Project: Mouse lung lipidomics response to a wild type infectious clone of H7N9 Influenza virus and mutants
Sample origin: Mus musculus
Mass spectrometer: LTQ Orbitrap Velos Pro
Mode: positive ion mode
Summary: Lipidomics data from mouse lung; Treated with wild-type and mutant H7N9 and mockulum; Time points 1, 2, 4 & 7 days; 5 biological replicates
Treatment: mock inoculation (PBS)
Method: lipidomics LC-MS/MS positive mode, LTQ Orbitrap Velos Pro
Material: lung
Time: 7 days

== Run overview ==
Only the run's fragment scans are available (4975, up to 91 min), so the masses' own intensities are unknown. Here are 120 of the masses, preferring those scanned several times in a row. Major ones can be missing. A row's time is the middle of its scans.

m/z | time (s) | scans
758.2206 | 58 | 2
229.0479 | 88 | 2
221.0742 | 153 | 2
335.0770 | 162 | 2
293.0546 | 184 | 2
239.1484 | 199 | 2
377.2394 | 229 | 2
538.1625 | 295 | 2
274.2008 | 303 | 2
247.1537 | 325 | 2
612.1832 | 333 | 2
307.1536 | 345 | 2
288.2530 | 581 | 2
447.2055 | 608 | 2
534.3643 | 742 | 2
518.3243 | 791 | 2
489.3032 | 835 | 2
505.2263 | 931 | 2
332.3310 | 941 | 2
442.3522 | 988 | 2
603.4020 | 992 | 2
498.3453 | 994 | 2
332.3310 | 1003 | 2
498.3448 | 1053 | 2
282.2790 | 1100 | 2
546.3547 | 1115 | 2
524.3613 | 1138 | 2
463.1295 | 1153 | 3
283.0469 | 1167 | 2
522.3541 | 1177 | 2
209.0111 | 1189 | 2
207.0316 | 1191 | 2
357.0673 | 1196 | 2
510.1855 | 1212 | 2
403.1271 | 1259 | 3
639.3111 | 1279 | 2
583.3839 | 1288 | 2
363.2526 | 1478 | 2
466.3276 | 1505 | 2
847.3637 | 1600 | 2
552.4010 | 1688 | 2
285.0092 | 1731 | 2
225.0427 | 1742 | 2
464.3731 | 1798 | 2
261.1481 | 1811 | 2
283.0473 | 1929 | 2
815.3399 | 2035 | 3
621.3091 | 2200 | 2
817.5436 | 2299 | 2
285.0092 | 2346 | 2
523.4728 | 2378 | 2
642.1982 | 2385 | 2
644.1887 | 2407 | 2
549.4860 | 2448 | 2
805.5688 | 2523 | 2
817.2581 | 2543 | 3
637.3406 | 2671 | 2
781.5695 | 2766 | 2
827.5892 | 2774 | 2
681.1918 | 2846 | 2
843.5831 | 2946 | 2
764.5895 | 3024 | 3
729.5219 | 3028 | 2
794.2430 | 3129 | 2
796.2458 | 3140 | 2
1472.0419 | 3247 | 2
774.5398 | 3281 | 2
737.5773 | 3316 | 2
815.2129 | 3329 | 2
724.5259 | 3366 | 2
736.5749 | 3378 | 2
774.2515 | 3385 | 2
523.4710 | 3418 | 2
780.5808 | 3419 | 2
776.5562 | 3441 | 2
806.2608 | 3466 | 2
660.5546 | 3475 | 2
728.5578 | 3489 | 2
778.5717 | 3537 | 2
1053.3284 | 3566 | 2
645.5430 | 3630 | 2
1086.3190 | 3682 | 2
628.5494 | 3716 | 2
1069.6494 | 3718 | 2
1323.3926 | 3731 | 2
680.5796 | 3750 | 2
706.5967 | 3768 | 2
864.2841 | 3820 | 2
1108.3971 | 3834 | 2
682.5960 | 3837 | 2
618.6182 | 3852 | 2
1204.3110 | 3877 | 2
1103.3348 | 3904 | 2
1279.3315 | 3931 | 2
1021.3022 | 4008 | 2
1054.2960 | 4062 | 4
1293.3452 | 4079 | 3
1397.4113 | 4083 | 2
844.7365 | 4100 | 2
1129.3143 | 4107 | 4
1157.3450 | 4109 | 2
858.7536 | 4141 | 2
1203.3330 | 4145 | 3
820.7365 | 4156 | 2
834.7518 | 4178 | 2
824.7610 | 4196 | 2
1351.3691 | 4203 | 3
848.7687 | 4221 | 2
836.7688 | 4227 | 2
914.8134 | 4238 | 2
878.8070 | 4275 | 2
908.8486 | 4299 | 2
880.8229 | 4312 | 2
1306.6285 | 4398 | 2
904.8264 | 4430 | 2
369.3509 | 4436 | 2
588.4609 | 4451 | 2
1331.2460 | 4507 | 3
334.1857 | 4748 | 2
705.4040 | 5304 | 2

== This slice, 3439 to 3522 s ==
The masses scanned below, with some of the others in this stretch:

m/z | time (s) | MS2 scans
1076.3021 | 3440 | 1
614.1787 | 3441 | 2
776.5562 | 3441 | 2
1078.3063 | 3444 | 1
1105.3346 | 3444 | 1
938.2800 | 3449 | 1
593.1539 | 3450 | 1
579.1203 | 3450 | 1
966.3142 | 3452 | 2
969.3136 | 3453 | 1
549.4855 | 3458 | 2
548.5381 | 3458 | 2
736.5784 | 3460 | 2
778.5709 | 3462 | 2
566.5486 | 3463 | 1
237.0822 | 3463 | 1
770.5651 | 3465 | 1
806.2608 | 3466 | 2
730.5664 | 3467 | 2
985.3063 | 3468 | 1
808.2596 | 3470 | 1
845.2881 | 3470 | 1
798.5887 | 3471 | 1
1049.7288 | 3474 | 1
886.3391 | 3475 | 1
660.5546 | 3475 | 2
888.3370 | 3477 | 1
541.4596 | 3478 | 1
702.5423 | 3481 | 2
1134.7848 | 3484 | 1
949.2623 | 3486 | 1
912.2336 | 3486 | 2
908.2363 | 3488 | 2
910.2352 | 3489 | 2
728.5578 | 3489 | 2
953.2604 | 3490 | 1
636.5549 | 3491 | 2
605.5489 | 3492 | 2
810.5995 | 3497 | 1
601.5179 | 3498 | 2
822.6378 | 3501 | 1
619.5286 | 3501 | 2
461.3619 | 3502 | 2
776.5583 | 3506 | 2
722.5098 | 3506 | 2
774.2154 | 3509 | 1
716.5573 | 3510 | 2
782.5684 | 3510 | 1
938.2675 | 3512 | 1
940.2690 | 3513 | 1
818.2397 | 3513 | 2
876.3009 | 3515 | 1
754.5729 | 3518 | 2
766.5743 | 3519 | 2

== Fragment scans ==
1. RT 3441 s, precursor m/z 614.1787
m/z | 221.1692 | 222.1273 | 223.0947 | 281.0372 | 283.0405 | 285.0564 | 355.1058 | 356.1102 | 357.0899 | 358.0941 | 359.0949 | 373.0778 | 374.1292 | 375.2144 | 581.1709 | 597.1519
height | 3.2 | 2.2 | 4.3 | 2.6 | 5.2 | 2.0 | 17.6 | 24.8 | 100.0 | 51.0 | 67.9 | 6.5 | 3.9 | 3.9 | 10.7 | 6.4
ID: Tentative formulas, best first: C29H32N3O10S+ 0.33. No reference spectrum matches.

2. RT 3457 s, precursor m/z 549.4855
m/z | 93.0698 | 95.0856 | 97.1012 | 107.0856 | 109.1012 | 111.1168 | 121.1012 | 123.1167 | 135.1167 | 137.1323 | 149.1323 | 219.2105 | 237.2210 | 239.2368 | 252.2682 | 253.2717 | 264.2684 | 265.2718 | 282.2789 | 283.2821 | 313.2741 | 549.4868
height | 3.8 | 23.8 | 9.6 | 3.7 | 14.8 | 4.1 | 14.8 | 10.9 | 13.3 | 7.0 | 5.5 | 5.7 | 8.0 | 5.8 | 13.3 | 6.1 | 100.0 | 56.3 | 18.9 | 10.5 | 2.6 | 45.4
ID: Best ion formula, uncertain: C35H65O4+. A better scan would help confirm this. Much of the strong signal is not assigned to this ion.

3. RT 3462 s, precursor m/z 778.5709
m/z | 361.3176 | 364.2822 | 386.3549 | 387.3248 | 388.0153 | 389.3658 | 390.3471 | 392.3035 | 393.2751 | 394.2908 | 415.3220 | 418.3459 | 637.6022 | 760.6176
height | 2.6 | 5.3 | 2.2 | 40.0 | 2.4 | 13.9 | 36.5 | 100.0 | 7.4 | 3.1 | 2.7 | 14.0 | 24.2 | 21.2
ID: Ion formula C45H81NO7P+; adduct and structure open. Likely class: Glycerophospholipids. A better scan would help confirm this.
Peak assignments: m/z 387.3248 C26H43O2+ | m/z 389.3658 C26H47NO+• | m/z 393.2751 C20H42O5P+

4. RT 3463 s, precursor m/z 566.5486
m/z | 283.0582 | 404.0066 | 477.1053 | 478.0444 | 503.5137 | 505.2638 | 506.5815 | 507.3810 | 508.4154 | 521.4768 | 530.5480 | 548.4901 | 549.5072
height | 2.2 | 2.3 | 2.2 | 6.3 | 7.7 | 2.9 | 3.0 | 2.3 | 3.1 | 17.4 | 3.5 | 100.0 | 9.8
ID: Best ion formula, uncertain: C36H72NO3+. A better scan would help confirm this.

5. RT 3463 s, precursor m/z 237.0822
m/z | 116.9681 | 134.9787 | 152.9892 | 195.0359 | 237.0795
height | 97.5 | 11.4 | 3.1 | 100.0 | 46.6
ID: Reads as inorganic or metal-containing ion.

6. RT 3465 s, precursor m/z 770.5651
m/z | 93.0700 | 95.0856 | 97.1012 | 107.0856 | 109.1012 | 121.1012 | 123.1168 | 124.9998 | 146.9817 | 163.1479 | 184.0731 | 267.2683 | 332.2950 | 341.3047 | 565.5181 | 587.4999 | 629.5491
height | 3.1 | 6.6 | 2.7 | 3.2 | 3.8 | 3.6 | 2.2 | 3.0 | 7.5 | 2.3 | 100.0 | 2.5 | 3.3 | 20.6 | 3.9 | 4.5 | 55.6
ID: Ion formula C43H81NO8P+; adduct and structure open. Likely class: Glycerophospholipids. A better scan would help confirm this.
Peak assignments: m/z 95.0856 C7H11+ | m/z 184.0731 C5H15NO4P+ | m/z 341.3047 C21H41O3+ | m/z 629.5491 C41H73O4+ loss of C2H8NO4P

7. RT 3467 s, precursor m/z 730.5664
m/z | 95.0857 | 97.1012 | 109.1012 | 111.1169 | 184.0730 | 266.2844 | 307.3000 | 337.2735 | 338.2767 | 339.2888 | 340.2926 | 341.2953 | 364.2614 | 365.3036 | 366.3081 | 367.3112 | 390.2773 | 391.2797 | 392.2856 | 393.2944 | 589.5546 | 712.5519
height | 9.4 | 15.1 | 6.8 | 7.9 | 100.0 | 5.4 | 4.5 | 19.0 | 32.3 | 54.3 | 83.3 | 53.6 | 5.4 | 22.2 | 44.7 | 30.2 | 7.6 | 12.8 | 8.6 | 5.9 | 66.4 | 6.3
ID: Small ions: 111.1169 C8H15+, 109.1012 C8H13+, 97.1012 C7H13+, 95.0857 C7H11+. No formula scored well. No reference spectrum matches.

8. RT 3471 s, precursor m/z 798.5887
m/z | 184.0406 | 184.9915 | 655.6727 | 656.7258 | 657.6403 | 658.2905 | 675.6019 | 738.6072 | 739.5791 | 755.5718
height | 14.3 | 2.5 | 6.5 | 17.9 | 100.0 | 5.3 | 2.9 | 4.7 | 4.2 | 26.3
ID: Best ion formula, uncertain: C45H83NO8P+. The selected precursor is its M+2 isotope peak.

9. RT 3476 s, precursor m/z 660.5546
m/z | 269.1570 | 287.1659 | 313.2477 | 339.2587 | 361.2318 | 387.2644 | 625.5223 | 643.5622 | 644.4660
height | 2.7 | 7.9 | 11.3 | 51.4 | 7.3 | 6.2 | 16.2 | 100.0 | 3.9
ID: Ion formula C41H74NO5+; adduct and structure open. A better scan would help confirm this. Much of the strong signal is not assigned to this ion.

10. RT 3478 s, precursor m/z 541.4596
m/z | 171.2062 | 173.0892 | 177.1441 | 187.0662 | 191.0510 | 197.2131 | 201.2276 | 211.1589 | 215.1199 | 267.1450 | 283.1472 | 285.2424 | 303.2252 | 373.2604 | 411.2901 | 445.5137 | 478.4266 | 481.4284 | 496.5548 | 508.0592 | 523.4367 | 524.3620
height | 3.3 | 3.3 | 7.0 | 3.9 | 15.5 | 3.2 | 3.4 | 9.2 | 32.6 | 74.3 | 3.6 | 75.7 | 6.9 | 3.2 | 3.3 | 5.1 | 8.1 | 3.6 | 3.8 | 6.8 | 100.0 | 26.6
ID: Ion formula C36H61O3+; adduct and structure open. A better scan would help confirm this. Much of the strong signal is not assigned to this ion.

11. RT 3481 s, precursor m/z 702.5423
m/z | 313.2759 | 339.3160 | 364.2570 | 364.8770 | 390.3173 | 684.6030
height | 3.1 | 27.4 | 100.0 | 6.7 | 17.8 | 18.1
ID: Best ion formula, uncertain: C39H77NO7P+. A better scan would help confirm this. Much of the strong signal is not assigned to this ion.

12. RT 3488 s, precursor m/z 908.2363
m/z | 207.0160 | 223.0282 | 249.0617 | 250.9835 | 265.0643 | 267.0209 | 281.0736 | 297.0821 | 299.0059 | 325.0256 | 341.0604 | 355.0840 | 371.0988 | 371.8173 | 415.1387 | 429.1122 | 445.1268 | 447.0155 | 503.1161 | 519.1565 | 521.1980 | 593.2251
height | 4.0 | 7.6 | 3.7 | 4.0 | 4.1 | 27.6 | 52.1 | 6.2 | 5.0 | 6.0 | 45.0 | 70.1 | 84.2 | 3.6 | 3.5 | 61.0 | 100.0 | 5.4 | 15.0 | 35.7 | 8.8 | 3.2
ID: Reads as siloxane background ion. A better scan would help confirm this.

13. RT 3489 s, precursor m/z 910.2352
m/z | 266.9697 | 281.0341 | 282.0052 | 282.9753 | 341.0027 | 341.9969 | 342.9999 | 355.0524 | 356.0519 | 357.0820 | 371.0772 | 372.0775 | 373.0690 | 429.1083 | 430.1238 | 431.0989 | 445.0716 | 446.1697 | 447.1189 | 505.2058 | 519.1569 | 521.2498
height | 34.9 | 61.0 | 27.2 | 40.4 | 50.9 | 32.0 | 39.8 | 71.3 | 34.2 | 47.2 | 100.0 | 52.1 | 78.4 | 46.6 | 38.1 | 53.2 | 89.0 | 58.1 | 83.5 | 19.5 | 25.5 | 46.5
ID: Reads as siloxane background ion. A better scan would help confirm this.

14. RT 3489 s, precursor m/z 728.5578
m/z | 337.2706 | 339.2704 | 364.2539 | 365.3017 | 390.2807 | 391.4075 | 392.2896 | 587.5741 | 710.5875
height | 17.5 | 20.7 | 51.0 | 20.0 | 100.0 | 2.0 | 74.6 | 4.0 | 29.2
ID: Best ion formula, uncertain: C41H79NO7P+. A better scan would help confirm this.

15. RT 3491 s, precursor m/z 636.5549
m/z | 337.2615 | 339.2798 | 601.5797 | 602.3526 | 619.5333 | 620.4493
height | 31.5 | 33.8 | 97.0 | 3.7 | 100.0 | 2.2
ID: Ion formula C39H74NO5+; adduct and structure open. A better scan would help confirm this.

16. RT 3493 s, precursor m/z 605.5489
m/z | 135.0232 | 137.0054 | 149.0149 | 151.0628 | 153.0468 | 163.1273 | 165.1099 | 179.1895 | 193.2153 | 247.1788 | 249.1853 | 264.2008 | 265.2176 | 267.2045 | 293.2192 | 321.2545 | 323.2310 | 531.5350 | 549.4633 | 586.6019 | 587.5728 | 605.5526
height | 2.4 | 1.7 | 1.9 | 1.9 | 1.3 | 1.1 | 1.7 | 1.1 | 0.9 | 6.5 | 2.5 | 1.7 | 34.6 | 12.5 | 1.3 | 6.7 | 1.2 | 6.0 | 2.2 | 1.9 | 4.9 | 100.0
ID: Ion formula C39H73O4+; adduct and structure open. A better scan would help confirm this.

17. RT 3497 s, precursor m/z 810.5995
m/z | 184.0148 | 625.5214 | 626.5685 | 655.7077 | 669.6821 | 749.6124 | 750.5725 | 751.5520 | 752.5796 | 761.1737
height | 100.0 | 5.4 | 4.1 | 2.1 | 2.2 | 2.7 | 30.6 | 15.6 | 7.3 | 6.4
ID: Probably PC 38:4, C46H84NO8P, as [M+H]+. A better scan would help confirm this.
Peak assignments: m/z 184.0148 C7H7NO3P+ | m/z 626.5685 C45H72N+ | m/z 751.5520 C43H78NO7P+•

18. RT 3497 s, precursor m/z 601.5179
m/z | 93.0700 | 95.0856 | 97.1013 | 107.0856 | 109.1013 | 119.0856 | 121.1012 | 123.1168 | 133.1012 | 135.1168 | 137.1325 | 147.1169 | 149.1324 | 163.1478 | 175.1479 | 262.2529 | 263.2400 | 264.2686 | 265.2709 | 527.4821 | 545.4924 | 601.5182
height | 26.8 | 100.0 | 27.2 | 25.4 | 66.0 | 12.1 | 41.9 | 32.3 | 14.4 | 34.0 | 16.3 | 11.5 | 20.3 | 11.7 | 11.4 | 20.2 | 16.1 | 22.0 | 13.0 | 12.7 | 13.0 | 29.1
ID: Ion C39H69O4+, likely [M+H-H2O]+ of C39H70O5; structure open.
Peak assignments: m/z 93.0700 C7H9+ | m/z 95.0856 C7H11+ | m/z 97.1013 C7H13+ | m/z 107.0856 C8H11+ | m/z 109.1013 C8H13+ | m/z 119.0856 C9H11+ | m/z 121.1012 C9H13+ | m/z 123.1168 C9H15+ | m/z 133.1012 C10H13+ | m/z 135.1168 C10H15+ | m/z 137.1325 C10H17+ | m/z 147.1169 C11H15+ | m/z 149.1324 C11H17+ | m/z 163.1478 C12H19+ | m/z 175.1479 C13H19+ | m/z 527.4821 C36H63O2+ loss of C3H6O2 | m/z 545.4924 C36H65O3+ loss of C3H4O | m/z 601.5182 precursor

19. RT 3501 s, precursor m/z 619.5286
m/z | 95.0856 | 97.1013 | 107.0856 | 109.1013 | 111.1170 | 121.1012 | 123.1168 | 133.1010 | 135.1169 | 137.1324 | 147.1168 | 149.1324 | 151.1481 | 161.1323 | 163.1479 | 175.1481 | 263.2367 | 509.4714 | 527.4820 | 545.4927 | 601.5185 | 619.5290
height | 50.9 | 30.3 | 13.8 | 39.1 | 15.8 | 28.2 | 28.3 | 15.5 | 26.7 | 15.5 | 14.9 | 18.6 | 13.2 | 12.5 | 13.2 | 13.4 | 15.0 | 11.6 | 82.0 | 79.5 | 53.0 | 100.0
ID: Comes out with scan 18, and the two masses fit one molecule, C39H70O5, as [M+H-H2O]+ there and [M+H]+ here. The ion is then C39H71O5+.
Peak assignments: m/z 95.0856 C7H11+ | m/z 97.1013 C7H13+ | m/z 107.0856 C8H11+ | m/z 109.1013 C8H13+ | m/z 111.1170 C8H15+ | m/z 121.1012 C9H13+ | m/z 123.1168 C9H15+ | m/z 133.1010 C10H13+ | m/z 135.1169 C10H15+ | m/z 137.1324 C10H17+ | m/z 147.1168 C11H15+ | m/z 149.1324 C11H17+ | m/z 151.1481 C11H19+ | m/z 161.1323 C12H17+ | m/z 163.1479 C12H19+ | m/z 175.1481 C13H19+ | m/z 263.2367 C18H31O+ | m/z 509.4714 C36H61O+ | m/z 527.4820 C36H63O2+ loss of C3H8O3 | m/z 545.4927 C36H65O3+ loss of C3H6O2 | m/z 601.5185 C39H69O4+ loss of H2O | m/z 619.5290 precursor

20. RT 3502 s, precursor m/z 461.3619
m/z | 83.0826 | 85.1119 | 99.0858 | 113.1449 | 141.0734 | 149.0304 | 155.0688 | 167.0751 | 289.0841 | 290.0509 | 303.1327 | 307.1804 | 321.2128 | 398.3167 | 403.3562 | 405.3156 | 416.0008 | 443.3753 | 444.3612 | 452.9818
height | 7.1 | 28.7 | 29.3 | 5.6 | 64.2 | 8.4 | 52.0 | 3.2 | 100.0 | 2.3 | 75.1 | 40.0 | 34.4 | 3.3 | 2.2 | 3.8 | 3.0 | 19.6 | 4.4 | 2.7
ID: Ion formula C29H49O4+; adduct and structure open. A better scan would help confirm this. Much of the strong signal is not assigned to this ion.

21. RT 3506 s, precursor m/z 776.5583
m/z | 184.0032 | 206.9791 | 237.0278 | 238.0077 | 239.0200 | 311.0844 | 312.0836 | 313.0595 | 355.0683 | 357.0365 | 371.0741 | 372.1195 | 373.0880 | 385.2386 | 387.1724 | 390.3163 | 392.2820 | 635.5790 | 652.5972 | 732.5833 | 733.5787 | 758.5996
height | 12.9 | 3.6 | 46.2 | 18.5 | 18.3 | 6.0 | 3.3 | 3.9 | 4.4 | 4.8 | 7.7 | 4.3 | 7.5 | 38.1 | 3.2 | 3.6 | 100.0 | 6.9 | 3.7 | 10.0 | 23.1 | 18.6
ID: Ion formula C45H79NO7P+; adduct and structure open. Likely class: Glycerophospholipids. A better scan would help confirm this.
Peak assignments: m/z 372.1195 C16H23NO7P+ | m/z 385.2386 C24H33O4+ | m/z 635.5790 C44H75O2+ loss of CH4NO5P

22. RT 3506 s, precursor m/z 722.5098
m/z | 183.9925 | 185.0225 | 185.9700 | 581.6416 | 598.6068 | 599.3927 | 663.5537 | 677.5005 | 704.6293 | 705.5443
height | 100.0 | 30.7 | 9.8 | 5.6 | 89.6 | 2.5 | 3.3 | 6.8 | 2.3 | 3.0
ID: Tentatively the lipid PE 36:4 (C41H74NO8P, [M+H-H2O]+).
Peak assignments: m/z 183.9925 C7H5O4P+•

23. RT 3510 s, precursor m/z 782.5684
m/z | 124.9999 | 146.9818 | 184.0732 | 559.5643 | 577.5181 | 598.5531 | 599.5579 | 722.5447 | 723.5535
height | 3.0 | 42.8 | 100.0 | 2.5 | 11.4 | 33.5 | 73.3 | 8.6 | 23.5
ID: Best ion formula, uncertain: C44H81NO8P+. A better scan would help confirm this.
Peak assignments: m/z 184.0732 C5H15NO4P+ | m/z 577.5181 C37H69O4+ | m/z 599.5579 C37H75O5+ loss of C7H6NO3P | m/z 722.5447 C42H77NO6P+ loss of C2H4O2 | m/z 723.5535 C42H78NO6P+•

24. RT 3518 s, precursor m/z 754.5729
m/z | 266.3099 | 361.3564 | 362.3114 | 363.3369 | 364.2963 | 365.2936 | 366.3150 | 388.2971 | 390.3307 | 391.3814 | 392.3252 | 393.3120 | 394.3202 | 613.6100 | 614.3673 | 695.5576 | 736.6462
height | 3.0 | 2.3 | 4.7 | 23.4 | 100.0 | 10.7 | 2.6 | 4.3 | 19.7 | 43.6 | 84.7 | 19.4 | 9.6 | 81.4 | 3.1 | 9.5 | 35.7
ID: Best ion formula, uncertain: C43H81NO7P+. A better scan would help confirm this.

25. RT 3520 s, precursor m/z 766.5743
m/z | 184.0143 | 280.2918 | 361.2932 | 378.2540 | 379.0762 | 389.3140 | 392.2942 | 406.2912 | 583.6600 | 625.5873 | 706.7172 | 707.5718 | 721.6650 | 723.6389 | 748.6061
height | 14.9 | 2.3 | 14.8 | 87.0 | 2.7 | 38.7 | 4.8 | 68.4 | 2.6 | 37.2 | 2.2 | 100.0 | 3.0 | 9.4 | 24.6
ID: Ion formula C44H81NO7P+; adduct and structure open. A better scan would help confirm this.

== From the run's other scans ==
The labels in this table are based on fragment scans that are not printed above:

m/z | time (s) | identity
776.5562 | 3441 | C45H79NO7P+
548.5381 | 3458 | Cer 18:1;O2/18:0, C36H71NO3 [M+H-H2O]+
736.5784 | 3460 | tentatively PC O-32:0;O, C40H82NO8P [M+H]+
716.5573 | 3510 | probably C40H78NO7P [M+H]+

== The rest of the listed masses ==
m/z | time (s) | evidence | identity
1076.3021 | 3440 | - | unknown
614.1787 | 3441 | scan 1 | unknown
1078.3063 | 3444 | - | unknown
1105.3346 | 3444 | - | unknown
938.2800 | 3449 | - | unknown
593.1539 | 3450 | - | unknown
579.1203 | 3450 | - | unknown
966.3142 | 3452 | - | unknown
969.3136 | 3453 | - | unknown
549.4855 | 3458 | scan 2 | tentatively C35H65O4+ (the spectrum may be mixed)
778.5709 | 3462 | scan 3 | probably C45H81NO7P+
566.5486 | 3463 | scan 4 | tentatively C36H72NO3+
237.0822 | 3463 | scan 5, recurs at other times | probably an inorganic or metal-containing ion (perhaps background, or a peak's tail)
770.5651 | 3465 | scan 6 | probably C43H81NO8P+
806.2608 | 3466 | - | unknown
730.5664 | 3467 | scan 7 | unknown
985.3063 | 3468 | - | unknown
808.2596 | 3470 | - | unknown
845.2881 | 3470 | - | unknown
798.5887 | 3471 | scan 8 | perhaps an isotope peak of C45H83NO8P+
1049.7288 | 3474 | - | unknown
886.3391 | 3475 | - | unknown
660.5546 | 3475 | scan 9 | probably C41H74NO5+ (the spectrum may be mixed)
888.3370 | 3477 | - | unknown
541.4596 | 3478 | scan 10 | probably C36H61O3+ (the spectrum may be mixed)
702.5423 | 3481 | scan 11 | tentatively C39H77NO7P+ (the spectrum may be mixed)
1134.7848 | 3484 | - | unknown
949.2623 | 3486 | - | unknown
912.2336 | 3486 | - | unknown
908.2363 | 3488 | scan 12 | probably a siloxane background ion
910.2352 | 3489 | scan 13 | probably a siloxane background ion
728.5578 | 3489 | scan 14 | tentatively C41H79NO7P+
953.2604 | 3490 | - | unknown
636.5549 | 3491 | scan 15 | probably C39H74NO5+
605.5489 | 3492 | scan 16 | probably C39H73O4+
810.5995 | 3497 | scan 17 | likely PC 38:4, C46H84NO8P [M+H]+
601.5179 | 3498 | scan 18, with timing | probably [M+H-H2O]+ of the molecule that gives 619.5286 (C39H70O5)
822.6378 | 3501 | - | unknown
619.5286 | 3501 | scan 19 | probably C39H70O5 [M+H]+
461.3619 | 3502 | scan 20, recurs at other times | probably C29H49O4+ (the spectrum may be mixed) (perhaps background, or a peak's tail)
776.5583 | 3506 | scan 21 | probably C45H79NO7P+
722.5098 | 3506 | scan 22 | tentatively PE 36:4, C41H74NO8P [M+H-H2O]+
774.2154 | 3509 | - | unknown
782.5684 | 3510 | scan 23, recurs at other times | tentatively C44H81NO8P+ (perhaps background, or a peak's tail)
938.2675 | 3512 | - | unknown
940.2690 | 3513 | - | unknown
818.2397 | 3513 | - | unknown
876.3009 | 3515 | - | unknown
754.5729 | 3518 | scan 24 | tentatively C43H81NO7P+
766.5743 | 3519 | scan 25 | probably C44H81NO7P+

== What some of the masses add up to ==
- At 3501 s, 2 masses probably come from one molecule, C39H70O5: 619.5286 [M+H]+ and 601.5179 [M+H-H2O]+.